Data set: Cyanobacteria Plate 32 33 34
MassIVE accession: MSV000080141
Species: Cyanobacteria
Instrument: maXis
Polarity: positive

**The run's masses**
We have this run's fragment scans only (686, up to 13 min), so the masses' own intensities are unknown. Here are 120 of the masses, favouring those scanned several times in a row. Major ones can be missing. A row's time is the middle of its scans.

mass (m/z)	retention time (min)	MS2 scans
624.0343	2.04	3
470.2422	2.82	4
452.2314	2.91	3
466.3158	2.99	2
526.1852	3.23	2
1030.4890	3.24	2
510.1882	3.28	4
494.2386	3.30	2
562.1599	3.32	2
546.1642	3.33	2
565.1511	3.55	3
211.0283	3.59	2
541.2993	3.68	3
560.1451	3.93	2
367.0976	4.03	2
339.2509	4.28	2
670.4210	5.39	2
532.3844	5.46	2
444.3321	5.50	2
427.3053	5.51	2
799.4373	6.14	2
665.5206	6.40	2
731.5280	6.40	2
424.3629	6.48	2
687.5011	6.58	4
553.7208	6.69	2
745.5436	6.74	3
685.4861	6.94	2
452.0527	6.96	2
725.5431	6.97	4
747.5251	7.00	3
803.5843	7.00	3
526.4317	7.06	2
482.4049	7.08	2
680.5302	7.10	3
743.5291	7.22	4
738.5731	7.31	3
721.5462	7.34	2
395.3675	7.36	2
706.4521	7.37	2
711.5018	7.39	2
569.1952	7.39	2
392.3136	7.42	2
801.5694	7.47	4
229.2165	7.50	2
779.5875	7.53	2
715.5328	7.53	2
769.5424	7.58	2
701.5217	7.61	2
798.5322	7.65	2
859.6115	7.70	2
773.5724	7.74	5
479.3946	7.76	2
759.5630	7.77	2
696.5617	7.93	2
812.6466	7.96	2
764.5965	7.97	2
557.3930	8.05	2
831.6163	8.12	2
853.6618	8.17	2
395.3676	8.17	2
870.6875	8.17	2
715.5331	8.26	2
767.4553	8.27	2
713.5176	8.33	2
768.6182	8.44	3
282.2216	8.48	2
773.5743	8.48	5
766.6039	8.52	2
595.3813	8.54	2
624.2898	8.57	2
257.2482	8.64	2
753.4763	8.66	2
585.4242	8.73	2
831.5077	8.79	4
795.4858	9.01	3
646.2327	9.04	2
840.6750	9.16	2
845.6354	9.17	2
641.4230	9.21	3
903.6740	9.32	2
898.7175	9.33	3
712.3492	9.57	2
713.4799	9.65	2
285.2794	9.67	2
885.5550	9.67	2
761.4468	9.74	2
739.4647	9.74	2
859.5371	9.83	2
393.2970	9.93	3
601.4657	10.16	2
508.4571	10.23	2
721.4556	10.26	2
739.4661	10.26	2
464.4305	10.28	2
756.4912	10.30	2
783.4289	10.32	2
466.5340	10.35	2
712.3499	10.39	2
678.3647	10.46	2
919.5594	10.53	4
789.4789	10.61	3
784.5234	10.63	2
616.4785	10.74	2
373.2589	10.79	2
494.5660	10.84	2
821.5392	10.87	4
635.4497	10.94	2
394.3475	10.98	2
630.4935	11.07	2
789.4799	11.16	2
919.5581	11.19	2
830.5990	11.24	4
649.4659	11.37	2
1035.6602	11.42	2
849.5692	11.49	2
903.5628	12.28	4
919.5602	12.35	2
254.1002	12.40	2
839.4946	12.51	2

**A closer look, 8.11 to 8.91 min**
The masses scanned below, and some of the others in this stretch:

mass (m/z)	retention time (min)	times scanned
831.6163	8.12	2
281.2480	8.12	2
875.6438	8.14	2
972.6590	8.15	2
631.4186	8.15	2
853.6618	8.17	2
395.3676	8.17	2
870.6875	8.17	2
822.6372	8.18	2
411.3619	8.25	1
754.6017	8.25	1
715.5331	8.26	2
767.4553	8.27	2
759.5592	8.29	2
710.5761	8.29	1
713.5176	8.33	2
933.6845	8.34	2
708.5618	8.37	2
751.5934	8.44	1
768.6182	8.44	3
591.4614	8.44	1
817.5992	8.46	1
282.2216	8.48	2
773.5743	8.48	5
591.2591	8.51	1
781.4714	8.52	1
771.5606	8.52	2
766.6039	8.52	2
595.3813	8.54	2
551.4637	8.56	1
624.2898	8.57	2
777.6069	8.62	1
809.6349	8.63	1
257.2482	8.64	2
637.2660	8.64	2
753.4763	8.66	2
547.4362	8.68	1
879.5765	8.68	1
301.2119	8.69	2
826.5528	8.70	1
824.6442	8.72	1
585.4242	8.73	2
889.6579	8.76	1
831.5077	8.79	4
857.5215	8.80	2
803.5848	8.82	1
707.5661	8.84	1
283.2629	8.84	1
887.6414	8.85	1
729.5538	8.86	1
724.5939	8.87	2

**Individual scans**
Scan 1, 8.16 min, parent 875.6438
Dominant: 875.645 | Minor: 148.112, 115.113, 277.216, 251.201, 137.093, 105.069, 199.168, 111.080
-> Fragments with one fitting formula: 148.112 C10H14N+, 105.069 C8H9+.

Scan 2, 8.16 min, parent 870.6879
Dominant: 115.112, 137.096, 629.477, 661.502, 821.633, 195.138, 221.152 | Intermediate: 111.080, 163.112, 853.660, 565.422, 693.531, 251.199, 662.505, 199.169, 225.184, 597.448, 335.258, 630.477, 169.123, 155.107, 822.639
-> Losses from the precursor: NH3 to 853.660. Fragments with one fitting formula: 169.123 C10H17O2+, 155.107 C9H15O2+, 137.096 C9H13O+.

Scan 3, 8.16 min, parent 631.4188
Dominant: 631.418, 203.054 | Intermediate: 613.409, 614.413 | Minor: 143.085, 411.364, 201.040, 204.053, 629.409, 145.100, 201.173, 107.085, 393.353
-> C35H60NaO8+; most likely C35H60O8 as [M+Na]+. No structure assigned. (p = 0.71).
Peak formulas, by exact mass: 631.418: C35H60NaO8+ precursor | 614.413: C35H59NaO7+• | 613.409: C35H58NaO7+ (loss of H2O) | 411.364: C29H47O+ | 393.353: C29H45+ | 201.040: C8H9O6+ | 145.100: C11H13+ | 143.085: C11H11+ | 107.085: C8H11+

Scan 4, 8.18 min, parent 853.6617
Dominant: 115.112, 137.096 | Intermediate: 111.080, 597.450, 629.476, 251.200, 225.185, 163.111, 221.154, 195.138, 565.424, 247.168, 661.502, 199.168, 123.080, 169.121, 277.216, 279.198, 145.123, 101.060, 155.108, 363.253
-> Fragments with one fitting formula: 145.123 C8H17O2+, 101.060 C5H9O2+.

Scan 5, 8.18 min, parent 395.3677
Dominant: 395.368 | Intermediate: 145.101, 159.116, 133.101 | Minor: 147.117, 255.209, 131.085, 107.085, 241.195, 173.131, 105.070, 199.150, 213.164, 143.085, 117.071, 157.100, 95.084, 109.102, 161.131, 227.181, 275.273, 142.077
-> Tentative composition C29H47+. (p = 0.88). Likely class: Steroids and steroid derivatives.
Ranked candidates: Ikshusterol, CCC(CCC(C)C1CCC2C3C(O)C=C4CC(O)CCC4(C)C3CCC12C)C(C)C as [M+H-2H2O]+ (0.19) | Stigmast-4-ene-3,6-diol, CCC(CCC(C)C1CCC2C3CC(O)C4=CC(O)CCC4(C)C3CCC12C)C(C)C as [M+H-2H2O]+ (0.04) | CCC(CCC(C)C1CCC2C3C=CC4=CC=CCC4(C)C3CCC12C)C(C)C as [M+H]+ (0.04) | none of these (0.73)
Peak formulas, by exact mass: 395.368: C29H47+ precursor | 275.273: C20H35+ | 255.209: C19H27+ | 241.195: C18H25+ | 213.164: C16H21+ | 173.131: C13H17+ | 159.116: C12H15+ | 157.100: C12H13+ | 147.117: C11H15+ | 145.101: C11H13+ | 143.085: C11H11+ | 142.077: C11H10+• | 133.101: C10H13+ | 131.085: C10H11+ | 117.071: C9H9+ | 109.102: C8H13+ | 107.085: C8H11+ | 105.070: C8H9+

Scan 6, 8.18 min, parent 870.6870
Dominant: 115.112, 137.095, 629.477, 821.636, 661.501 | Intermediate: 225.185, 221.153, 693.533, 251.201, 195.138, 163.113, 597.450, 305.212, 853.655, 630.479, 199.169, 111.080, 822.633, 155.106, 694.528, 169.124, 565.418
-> Losses from the precursor: NH3 to 853.655. Fragments with one fitting formula: 163.113 C11H15O+, 115.112 C7H15O+.

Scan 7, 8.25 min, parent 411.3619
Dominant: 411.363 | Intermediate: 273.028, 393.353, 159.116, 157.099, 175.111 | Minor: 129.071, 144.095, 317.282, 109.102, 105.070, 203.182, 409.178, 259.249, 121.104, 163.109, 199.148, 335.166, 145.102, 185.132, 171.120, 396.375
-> Tentative composition C29H47O+.

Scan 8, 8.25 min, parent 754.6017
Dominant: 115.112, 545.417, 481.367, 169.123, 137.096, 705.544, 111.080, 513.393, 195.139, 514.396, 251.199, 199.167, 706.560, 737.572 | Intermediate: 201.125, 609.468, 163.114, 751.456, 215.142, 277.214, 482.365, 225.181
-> Losses from the precursor: NH3 to 737.572. Fragments with one fitting formula: 169.123 C10H17O2+.

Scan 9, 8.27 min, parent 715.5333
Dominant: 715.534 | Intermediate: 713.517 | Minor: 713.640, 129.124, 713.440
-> Formula candidates: C40H75O10+, score 0.10.

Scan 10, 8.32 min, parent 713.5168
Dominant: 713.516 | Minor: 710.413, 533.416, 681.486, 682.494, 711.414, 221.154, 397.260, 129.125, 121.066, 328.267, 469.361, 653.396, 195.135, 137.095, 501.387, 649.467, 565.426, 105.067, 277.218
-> Losses from the precursor: CH4O to 681.486. Fragments with one fitting formula: 121.066 C8H9O+.

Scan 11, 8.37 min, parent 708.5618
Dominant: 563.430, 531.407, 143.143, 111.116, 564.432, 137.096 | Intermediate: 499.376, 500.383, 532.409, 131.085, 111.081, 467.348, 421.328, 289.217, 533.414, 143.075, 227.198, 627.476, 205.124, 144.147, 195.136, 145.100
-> Fragments with one fitting formula: 131.085 C10H11+, 111.116 C8H15+, 111.081 C7H11O+.

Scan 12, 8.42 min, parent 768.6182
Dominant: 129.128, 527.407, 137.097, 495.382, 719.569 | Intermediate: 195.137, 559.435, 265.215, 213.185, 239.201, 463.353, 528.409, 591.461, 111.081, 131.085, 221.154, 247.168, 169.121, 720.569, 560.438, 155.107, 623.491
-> Fragments with one fitting formula: 155.107 C9H15O2+, 137.097 C9H13O+, 131.085 C10H11+.

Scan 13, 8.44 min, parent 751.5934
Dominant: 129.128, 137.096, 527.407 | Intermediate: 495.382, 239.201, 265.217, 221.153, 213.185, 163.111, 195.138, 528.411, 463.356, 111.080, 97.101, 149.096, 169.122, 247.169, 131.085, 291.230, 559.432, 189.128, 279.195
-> Fragments with one fitting formula: 131.085 C10H11+, 97.101 C7H13+. Formula candidates: C40H84N2O8P+, score 0.09.

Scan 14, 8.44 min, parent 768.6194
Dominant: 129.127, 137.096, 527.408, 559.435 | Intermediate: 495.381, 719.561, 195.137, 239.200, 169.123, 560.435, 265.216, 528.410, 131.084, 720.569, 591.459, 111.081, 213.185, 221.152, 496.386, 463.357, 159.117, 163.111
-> Fragments with one fitting formula: 169.123 C10H17O2+, 159.117 C12H15+.

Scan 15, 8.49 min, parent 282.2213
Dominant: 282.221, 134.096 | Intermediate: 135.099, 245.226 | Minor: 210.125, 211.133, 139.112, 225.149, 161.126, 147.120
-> C20H28N+; most likely C20H27N as [M+H]+. No structure assigned. (p = 0.92). Likely class: Benzene and substituted derivatives. This scan alone may not settle the call.
Ranked candidates for C20H27N [M+H]+: N-phenyl-4-(2,4,4-trimethylpentan-2-yl)aniline, CC(C)(C)CC(C)(C)c1ccc(Nc2ccccc2)cc1 (0.29) | DBDPA, CC(C)(C)c1ccc(Nc2ccc(C(C)(C)C)cc2)cc1 (0.03) | none of these (0.68)
Peak formulas, by exact mass: 282.221: C20H28N+ precursor | 134.096: C9H12N+

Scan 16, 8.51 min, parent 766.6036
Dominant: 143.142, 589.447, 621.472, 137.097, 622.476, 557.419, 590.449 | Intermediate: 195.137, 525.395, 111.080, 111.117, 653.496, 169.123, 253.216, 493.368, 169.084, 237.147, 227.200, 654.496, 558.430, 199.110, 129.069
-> Fragments with one fitting formula: 169.123 C10H17O2+, 137.097 C9H13O+, 129.069 C10H9+, 111.117 C8H15+.

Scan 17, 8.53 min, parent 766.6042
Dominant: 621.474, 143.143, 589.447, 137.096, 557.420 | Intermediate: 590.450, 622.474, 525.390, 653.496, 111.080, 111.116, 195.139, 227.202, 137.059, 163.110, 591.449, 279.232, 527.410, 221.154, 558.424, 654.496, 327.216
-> Fragments with one fitting formula: 111.116 C8H15+.

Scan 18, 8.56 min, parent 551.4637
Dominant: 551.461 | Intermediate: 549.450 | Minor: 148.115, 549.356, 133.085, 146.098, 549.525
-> Tentative composition C29H63N2O7+. Another ion of the same compound would help confirm this.

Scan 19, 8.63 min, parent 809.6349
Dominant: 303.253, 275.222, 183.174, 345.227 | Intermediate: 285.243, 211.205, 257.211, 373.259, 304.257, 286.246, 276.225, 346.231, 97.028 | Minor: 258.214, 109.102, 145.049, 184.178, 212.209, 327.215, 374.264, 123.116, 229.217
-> Fragments with one fitting formula: 123.116 C9H15+, 109.102 C8H13+.

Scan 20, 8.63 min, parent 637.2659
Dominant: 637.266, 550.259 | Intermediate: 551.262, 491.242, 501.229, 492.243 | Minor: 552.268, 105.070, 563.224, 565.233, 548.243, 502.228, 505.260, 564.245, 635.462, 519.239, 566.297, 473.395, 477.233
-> Losses from the precursor: C3H2O3 to 551.262. Fragments with one fitting formula: 105.070 C8H9+.

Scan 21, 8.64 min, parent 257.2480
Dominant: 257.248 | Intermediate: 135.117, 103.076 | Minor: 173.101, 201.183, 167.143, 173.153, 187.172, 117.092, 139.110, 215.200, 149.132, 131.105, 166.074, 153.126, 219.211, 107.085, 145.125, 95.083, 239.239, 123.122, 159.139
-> Ion formula C16H33O2+; adduct and structure open. This scan alone may not settle the call.

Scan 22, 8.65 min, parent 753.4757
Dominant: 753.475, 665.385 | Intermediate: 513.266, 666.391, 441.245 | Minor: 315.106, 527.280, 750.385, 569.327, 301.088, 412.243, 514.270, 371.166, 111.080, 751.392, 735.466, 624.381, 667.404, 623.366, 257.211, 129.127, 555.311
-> Losses from the precursor: H2O to 735.466. Formula candidates: C36H69N2O14+, score 0.17.

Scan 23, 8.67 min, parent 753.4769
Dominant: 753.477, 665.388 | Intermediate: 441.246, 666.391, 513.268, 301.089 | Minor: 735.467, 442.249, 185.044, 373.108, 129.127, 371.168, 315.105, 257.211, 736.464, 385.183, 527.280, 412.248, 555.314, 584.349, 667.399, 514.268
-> Losses from the precursor: H2O to 735.467. Formula candidates: C36H69N2O14+, score 0.17.

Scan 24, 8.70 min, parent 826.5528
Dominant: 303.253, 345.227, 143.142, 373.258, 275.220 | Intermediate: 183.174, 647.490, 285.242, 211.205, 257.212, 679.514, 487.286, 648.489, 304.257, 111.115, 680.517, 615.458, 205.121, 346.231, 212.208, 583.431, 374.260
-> No annotation.

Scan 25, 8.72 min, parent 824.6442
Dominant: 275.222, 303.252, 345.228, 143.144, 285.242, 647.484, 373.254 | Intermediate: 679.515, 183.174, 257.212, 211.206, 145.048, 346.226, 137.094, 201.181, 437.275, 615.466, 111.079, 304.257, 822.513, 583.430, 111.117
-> Fragments with one fitting formula: 143.144 C9H19O+, 111.117 C8H15+.

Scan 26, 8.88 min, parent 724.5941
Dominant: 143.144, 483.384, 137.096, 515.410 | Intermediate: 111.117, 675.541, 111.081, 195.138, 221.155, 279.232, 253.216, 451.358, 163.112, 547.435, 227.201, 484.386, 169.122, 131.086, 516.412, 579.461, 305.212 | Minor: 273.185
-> Fragments with one fitting formula: 143.144 C9H19O+, 131.086 C10H11+, 111.117 C8H15+.

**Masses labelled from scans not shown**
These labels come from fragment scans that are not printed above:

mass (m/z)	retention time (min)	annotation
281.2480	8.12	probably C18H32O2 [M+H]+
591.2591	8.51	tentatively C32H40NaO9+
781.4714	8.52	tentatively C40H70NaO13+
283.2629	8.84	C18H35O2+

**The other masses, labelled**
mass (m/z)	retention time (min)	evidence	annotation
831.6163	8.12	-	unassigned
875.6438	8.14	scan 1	unassigned
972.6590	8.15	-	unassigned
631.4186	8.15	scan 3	probably C35H60O8 [M+Na]+
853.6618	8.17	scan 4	unassigned
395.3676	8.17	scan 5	tentatively C29H47+
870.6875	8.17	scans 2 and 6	unassigned
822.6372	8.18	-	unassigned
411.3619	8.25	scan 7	tentatively C29H47O+
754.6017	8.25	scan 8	unassigned
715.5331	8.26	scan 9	unassigned
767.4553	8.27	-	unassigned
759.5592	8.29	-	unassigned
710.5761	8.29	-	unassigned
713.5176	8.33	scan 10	unassigned
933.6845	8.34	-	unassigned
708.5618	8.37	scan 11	unassigned
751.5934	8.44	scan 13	unassigned
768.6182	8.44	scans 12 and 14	unassigned
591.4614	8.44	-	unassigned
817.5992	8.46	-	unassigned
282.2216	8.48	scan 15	probably C20H27N [M+H]+
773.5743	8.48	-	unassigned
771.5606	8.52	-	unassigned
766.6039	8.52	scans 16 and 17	unassigned
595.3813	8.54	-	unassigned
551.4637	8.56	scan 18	tentatively C29H63N2O7+
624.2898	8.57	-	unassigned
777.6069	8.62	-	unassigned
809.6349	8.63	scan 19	unassigned
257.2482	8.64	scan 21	probably C16H33O2+
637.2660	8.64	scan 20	unassigned
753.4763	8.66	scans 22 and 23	unassigned
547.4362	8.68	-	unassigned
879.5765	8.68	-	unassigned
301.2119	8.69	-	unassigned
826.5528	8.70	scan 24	unassigned
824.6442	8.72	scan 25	unassigned
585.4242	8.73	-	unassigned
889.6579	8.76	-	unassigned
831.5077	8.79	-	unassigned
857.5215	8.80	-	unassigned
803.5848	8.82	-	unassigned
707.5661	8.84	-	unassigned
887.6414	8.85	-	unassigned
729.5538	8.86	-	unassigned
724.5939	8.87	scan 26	unassigned